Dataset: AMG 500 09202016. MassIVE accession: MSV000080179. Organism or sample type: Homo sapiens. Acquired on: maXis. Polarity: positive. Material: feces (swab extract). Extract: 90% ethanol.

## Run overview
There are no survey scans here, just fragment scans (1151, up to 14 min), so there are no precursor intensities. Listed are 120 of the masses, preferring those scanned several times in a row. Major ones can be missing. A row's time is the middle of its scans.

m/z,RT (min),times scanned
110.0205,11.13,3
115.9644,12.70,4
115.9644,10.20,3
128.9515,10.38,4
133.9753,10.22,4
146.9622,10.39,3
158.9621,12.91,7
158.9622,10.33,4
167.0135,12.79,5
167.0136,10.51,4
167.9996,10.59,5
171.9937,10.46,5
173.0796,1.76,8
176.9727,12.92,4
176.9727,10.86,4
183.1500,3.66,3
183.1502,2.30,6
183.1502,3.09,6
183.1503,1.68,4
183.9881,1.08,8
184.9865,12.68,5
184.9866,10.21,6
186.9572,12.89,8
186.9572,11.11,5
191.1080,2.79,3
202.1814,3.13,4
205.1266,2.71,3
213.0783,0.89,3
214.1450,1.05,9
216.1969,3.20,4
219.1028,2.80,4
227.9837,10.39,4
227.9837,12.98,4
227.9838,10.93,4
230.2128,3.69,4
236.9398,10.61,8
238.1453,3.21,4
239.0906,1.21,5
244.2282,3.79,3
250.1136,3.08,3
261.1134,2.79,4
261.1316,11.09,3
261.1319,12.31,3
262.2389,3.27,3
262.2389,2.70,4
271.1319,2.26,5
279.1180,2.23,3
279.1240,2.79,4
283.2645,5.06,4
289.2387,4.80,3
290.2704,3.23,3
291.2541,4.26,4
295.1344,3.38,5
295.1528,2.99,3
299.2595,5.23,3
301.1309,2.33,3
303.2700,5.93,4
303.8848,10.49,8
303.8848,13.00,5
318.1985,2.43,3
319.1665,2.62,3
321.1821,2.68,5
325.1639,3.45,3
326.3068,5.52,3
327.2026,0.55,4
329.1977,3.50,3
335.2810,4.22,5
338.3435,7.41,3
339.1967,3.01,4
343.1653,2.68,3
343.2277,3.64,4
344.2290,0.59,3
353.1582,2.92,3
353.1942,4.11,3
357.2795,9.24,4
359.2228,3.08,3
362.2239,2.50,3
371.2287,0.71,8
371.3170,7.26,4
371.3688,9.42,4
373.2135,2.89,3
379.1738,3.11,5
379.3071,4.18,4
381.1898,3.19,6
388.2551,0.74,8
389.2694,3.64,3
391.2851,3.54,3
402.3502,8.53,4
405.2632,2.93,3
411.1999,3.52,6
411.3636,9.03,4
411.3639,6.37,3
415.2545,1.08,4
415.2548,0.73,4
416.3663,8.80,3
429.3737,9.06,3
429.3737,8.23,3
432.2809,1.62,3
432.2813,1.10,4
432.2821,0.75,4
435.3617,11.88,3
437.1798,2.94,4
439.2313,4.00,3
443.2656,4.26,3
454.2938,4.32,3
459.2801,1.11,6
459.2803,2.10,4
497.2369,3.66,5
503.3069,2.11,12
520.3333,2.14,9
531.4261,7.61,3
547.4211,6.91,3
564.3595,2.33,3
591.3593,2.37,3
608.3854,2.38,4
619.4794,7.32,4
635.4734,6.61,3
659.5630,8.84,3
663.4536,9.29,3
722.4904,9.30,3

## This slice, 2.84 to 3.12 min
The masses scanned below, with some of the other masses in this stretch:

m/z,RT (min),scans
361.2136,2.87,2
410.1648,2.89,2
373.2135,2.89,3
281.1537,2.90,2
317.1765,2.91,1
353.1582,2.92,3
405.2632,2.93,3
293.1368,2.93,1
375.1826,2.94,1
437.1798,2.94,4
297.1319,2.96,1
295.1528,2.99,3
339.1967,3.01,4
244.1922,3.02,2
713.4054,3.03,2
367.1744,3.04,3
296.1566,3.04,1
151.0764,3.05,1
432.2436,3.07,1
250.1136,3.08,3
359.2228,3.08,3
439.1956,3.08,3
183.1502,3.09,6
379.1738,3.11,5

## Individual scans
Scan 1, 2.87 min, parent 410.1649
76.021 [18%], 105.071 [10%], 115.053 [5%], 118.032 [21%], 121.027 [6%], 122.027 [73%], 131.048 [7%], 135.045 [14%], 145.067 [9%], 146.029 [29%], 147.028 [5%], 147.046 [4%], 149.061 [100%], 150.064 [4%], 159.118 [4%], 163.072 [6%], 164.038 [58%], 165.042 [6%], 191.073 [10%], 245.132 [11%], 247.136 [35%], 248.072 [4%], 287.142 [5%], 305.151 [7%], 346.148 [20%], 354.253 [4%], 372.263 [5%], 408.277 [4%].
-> Likely formula C20H27NO6S ([M+H]+, ion C20H28NO6S+). Confidence 0.90.
Annotated peaks:
  76.021 C2H6NS+
  105.071 C8H9+
  115.053 C9H7+
  118.032 C4H8NOS+
  122.027 C3H8NO2S+
  131.048 C9H7O+
  135.045 C8H7O2+
  147.028 C5H7O5+
  149.061 C9H9O2+
  164.038 C5H10NO3S+
  191.073 C8H15O3S+
  245.132 C19H17+
  247.136 C12H23O3S+
  346.148 C19H24NO3S+ (CH2O2 + H2O lost)

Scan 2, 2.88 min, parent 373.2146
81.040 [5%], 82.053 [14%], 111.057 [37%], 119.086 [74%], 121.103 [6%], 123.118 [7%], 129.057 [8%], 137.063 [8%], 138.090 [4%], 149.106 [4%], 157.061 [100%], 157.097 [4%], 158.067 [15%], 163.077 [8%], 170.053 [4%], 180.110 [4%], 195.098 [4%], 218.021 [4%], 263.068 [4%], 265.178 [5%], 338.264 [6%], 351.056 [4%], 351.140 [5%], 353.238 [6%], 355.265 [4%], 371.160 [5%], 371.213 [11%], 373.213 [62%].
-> Best ion formula, uncertain: C21H29N2O4+. A better scan would help confirm this. Confidence 0.83.
Annotated peaks:
  111.057 C5H7N2O+
  119.086 C9H11+
  121.103 C9H13+
  123.118 C9H15+
  157.061 C6H9N2O3+
  157.097 C7H13N2O2+
  163.077 C10H11O2+
  373.213 C21H29N2O4+ (precursor)

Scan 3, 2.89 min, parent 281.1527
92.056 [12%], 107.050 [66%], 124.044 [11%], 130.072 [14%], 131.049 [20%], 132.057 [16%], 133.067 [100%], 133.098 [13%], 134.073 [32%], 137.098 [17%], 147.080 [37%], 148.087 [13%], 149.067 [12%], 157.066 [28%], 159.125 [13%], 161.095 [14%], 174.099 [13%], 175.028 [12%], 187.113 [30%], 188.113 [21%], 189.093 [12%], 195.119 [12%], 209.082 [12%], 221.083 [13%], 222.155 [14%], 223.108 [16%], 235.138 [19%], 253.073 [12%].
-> Best ion formula, uncertain: C19H21O2+.

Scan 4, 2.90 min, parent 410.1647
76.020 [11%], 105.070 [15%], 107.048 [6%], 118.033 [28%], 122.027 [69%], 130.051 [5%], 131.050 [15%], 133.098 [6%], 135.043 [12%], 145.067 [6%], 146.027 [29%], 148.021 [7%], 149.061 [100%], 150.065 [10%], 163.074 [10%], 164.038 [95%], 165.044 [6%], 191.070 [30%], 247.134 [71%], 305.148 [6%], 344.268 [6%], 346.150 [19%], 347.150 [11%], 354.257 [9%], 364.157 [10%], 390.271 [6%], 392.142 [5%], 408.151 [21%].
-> Likely formula C20H27NO6S ([M+H]+, ion C20H28NO6S+). Confidence 0.90.
Annotated peaks:
  105.070 C8H9+
  118.033 C4H8NOS+
  122.027 C3H8NO2S+
  130.051 C5H8NO3+
  131.050 C9H7O+
  135.043 C8H7O2+
  145.067 C7H13OS+
  146.027 C5H8NO2S+
  148.021 C8H6NS+
  149.061 C9H9O2+
  164.038 C5H10NO3S+
  191.070 C11H11O3+
  247.134 C15H19O3+
  346.150 C19H24NO3S+ (CH2O2 + H2O lost)
  347.150 C19H23O6+ (CH5NS lost)
  364.157 C19H26NO4S+ (CH2O2 lost)

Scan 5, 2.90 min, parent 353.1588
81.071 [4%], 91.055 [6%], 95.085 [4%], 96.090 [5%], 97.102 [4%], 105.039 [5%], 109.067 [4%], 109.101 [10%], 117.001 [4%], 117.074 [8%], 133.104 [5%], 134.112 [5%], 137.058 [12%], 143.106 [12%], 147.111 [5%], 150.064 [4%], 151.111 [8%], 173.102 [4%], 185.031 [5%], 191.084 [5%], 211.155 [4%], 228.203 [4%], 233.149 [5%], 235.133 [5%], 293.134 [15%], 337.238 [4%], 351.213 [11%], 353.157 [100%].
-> Best ion formula, uncertain: C16H26NaO7+.

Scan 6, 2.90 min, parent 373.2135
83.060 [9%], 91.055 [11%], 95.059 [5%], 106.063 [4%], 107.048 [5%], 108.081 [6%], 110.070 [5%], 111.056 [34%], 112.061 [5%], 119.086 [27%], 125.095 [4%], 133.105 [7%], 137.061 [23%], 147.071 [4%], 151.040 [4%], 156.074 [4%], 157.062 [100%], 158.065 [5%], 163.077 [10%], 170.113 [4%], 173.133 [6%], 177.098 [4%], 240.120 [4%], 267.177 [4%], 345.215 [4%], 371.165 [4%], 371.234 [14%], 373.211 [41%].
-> Best ion formula, uncertain: C21H29N2O4+. Confidence 0.84.
Annotated peaks:
  83.060 C4H7N2+
  91.055 C7H7+
  95.059 C5H7N2+
  107.048 C7H7O+
  108.081 C7H10N+
  111.056 C5H7N2O+
  119.086 C9H11+
  137.061 C8H9O2+
  151.040 C8H7O3+
  157.062 C6H9N2O3+
  163.077 C10H11O2+
  173.133 C13H17+
  373.211 C21H29N2O4+ (precursor)

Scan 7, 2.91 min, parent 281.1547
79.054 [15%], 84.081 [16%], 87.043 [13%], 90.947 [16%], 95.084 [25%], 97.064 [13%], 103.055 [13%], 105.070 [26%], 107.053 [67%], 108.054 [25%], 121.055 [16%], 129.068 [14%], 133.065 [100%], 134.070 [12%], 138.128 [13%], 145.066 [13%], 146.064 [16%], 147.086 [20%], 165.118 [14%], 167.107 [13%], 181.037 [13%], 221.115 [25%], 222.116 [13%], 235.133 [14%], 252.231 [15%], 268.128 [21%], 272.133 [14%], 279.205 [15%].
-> Small ions: 105.070 C8H9+, 103.055 C8H7+, 84.081 C5H10N+. Commonly read as 84.081 (lysine or pipecolate immonium), though other structures fit.

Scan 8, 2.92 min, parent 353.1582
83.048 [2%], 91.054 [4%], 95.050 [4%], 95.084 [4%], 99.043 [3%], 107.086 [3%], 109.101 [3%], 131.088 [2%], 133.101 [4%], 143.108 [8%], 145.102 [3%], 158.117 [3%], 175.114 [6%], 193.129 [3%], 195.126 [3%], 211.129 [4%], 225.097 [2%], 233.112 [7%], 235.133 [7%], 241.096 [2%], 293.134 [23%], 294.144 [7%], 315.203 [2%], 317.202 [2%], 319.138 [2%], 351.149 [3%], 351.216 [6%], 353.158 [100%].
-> Best ion formula, uncertain: C16H26NaO7+. Confidence 0.63.
Annotated peaks:
  83.048 C3H8NaO+
  91.054 C7H7+
  95.050 C6H7O+
  99.043 C3H8NaO2+
  107.086 C8H11+
  109.101 C8H13+
  133.101 C10H13+
  143.108 C8H15O2+
  145.102 C11H13+
  225.097 C8H17O7+
  293.134 C14H22NaO5+ (C2H4O2 lost)
  353.158 C16H26NaO7+ (precursor)

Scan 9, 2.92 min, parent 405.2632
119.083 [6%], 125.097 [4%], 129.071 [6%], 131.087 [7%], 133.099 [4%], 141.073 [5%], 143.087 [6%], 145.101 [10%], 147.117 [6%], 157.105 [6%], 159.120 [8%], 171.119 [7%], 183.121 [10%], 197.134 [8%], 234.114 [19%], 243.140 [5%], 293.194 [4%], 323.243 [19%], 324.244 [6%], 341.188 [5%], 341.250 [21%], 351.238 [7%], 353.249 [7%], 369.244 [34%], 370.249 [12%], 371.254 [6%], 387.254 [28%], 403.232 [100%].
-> Ion formula C24H37O5+; adduct and structure open. Some main peaks are unassigned, so the spectrum may be mixed.

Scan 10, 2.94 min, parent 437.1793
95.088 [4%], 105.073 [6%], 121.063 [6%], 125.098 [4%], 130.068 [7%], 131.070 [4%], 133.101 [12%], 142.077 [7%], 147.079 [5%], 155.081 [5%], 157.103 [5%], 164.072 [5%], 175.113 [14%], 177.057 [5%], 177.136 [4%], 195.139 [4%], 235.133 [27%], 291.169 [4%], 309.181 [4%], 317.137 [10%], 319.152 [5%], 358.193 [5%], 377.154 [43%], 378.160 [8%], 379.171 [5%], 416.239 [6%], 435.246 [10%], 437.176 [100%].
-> Best ion formula, uncertain: C20H30NaO9+. Confidence 0.79.
Annotated peaks:
  121.063 C6H10NaO+
  131.070 C6H11O3+
  133.101 C10H13+
  157.103 C12H13+
  175.113 C12H15O+
  195.139 C12H19O2+
  379.171 C18H28NaO7+ (C2H2O2 lost)
  437.176 C20H30NaO9+ (precursor)

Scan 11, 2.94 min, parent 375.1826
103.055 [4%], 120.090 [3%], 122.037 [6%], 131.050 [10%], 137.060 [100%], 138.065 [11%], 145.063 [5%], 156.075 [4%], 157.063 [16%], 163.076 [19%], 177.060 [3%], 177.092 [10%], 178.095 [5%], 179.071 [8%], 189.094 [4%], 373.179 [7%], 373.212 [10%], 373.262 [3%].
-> [M+H]+ of C21H26O6; best candidate, uncertain: Hexahydrocurcumin, COc1cc(CCC(=O)CC(O)CCc2ccc(O)c(OC)c2)ccc1O. Confidence 0.51. Likely class: Diarylheptanoids.
Annotated peaks:
  103.055 C8H7+
  131.050 C9H7O+
  137.060 C8H9O2+
  163.076 C10H11O2+
  177.092 C11H13O2+
  179.071 C10H11O3+
Possible structures for C21H26O6 [M+H]+ (probability):
  Hexahydrocurcumin, COc1cc(CCC(=O)CC(O)CCc2ccc(O)c(OC)c2)ccc1O (51%)
  COc1cc(CCC(=O)CC(O)CCc2ccc(O)c(CO)c2)ccc1O (3%)
  something else (46%)

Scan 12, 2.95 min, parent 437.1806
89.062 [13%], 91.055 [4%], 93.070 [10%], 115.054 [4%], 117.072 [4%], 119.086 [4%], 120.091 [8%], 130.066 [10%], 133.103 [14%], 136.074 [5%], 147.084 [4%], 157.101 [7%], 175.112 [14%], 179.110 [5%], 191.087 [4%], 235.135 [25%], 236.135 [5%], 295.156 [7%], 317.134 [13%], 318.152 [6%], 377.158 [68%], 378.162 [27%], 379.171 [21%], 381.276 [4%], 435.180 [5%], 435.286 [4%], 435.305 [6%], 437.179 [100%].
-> Best ion formula, uncertain: C20H30NaO9+. A better scan would help confirm this. Confidence 0.87.
Annotated peaks:
  91.055 C7H7+
  93.070 C7H9+
  115.054 C9H7+
  117.072 C9H9+
  119.086 C9H11+
  133.103 C10H13+
  157.101 C12H13+
  175.112 C12H15O+
  191.087 C15H11+
  235.135 C14H19O3+
  295.156 C16H23O5+
  377.158 C18H26NaO7+ (C2H4O2 lost)
  379.171 C18H28NaO7+ (C2H2O2 lost)
  437.179 C20H30NaO9+ (precursor)

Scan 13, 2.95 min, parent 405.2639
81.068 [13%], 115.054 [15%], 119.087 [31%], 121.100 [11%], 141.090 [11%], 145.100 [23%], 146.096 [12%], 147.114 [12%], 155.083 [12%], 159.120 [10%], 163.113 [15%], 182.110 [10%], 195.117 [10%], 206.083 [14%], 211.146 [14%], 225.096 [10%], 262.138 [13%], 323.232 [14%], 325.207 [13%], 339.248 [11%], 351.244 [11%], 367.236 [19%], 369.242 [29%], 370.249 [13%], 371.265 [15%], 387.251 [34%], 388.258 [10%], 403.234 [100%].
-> Best ion formula, uncertain: C24H37O5+. Some main peaks are unassigned, so the spectrum may be mixed.

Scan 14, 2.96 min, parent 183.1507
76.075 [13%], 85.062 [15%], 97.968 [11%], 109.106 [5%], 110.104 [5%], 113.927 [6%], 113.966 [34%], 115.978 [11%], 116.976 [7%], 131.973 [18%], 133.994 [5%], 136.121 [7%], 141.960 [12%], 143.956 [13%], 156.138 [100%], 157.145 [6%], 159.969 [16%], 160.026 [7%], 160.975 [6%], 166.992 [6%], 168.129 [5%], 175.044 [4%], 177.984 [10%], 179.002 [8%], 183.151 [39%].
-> Likely formula C10H18N2O ([M+H]+, ion C10H19N2O+).

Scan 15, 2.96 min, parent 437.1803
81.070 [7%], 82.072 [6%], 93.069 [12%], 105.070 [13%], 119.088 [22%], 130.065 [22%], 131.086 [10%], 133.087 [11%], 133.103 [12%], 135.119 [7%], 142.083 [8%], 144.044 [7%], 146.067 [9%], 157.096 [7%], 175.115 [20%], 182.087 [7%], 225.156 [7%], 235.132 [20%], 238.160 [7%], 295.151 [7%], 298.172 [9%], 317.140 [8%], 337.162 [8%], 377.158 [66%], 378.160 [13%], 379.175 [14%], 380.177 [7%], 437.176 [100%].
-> Likely formula C20H30O9 ([M+Na]+, ion C20H30NaO9+). Confidence 0.93. Likely class: Carboxylic acids and derivatives. A better scan would help confirm this.
Annotated peaks:
  81.070 C6H9+
  105.070 C8H9+
  131.086 C10H11+
  133.087 C6H13O3+
  295.151 C14H24NaO5+
  317.140 C18H21O5+
  337.162 C16H26NaO6+
  377.158 C18H26NaO7+ (C2H4O2 lost)
  437.176 C20H30NaO9+ (precursor)
Possible structures for C20H30O9 [M+Na]+ (probability):
  C=C(CCOC(C)=O)CC1CC(OC(C)=O)C(OC(C)=O)C(CCOC(C)=O)O1 (10%)
  CC(=O)OC(C)CC(CC(CC1CC2CC(CC(=O)O2)O1)OC(C)=O)OC(C)=O (in silico) (8%)
  CC(=O)OC(C)CC(CC(CC1CC(OC(C)=O)C=CO1)OC(C)=O)OC(C)=O (in silico) (5%)
  C=CC(CC(COC(C)=O)OC(C)=O)OC(C=C)CC(COC(C)=O)OC(C)=O (3%)
  something else (74%)

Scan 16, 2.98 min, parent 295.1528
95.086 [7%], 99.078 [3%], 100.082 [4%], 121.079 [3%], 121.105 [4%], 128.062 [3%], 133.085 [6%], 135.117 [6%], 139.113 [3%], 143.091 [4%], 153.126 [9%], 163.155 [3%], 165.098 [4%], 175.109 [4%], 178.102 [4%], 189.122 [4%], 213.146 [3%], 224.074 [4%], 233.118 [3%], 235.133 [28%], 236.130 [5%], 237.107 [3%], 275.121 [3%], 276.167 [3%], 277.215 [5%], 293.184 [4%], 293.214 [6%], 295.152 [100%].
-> Best ion formula, uncertain: C14H24NaO5+. A better scan would help confirm this.

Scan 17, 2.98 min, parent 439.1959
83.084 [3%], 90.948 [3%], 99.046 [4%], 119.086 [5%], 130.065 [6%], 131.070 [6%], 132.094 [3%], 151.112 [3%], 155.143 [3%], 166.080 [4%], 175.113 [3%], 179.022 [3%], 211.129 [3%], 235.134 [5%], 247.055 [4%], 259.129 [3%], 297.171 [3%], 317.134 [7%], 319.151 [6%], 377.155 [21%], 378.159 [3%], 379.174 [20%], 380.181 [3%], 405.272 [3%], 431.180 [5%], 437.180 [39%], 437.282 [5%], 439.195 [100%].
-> Best ion formula, uncertain: C20H32NaO9+. A better scan would help confirm this. Confidence 0.78.
Annotated peaks:
  119.086 C9H11+
  131.070 C6H11O3+
  151.112 C10H15O+
  155.143 C10H19O+
  175.113 C12H15O+
  235.134 C14H19O3+
  259.129 C14H20NaO3+
  317.134 C16H22NaO5+
  319.151 C16H24NaO5+
  377.155 C18H26NaO7+ (C2H6O2 lost)
  379.174 C18H28NaO7+ (C2H4O2 lost)
  439.195 C20H32NaO9+ (precursor)

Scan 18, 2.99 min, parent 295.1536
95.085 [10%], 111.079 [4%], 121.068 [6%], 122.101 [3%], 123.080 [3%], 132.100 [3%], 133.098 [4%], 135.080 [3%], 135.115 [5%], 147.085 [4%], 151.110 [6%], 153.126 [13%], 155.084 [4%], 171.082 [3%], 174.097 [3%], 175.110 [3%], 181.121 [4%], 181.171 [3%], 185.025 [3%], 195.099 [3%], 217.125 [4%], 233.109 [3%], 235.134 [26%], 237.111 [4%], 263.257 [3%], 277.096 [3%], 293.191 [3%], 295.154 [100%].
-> Best ion formula, uncertain: C14H24NaO5+. A better scan would help confirm this. Confidence 0.86.
Annotated peaks:
  95.085 C7H11+
  111.079 C5H12NaO+
  123.080 C8H11O+
  135.080 C9H11O+
  151.110 C8H16NaO+
  153.126 C8H18NaO+
  171.082 C12H11O+
  175.110 C10H16NaO+
  181.121 C9H18NaO2+
  195.099 C9H16NaO3+
  235.134 C14H19O3+
  295.154 C14H24NaO5+ (precursor)

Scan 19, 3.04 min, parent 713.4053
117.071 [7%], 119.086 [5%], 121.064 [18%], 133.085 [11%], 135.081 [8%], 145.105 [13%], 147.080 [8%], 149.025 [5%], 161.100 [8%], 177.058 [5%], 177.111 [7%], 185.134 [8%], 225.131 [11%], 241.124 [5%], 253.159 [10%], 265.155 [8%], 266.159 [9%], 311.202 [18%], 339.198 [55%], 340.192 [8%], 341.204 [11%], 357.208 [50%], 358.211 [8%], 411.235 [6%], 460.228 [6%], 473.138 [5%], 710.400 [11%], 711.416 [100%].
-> Ion formula C44H57O8+; adduct and structure open. A better scan would help confirm this.

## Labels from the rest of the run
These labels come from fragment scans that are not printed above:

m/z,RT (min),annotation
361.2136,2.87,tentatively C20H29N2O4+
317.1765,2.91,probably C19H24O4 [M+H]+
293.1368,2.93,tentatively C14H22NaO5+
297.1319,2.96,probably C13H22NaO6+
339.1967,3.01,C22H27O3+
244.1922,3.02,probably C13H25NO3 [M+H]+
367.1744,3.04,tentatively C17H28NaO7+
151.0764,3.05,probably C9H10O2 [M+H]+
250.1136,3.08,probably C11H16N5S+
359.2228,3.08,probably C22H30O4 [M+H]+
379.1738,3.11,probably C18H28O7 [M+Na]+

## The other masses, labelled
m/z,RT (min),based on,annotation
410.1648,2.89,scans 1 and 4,probably C20H27NO6S [M+H]+
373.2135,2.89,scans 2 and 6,tentatively C21H29N2O4+
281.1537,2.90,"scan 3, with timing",probably [M+H-2H2O]+ of the molecule that gives 317.1765 (C19H24O4)
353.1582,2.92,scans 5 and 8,tentatively C16H26NaO7+
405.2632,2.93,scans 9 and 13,probably C24H37O5+ (the spectrum may be mixed)
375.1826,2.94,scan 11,"tentatively Hexahydrocurcumin, C21H26O6 [M+H]+"
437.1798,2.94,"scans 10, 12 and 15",probably C20H30O9 [M+Na]+
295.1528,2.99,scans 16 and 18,tentatively C14H24NaO5+
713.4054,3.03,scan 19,probably C44H57O8+
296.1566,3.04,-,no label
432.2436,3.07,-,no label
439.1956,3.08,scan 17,tentatively C20H32NaO9+
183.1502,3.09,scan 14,probably C10H18N2O [M+H]+

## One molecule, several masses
- At 2.91 min, 2 masses probably come from one molecule, C19H24O4: 317.1765 [M+H]+ and 281.1537 [M+H-2H2O]+.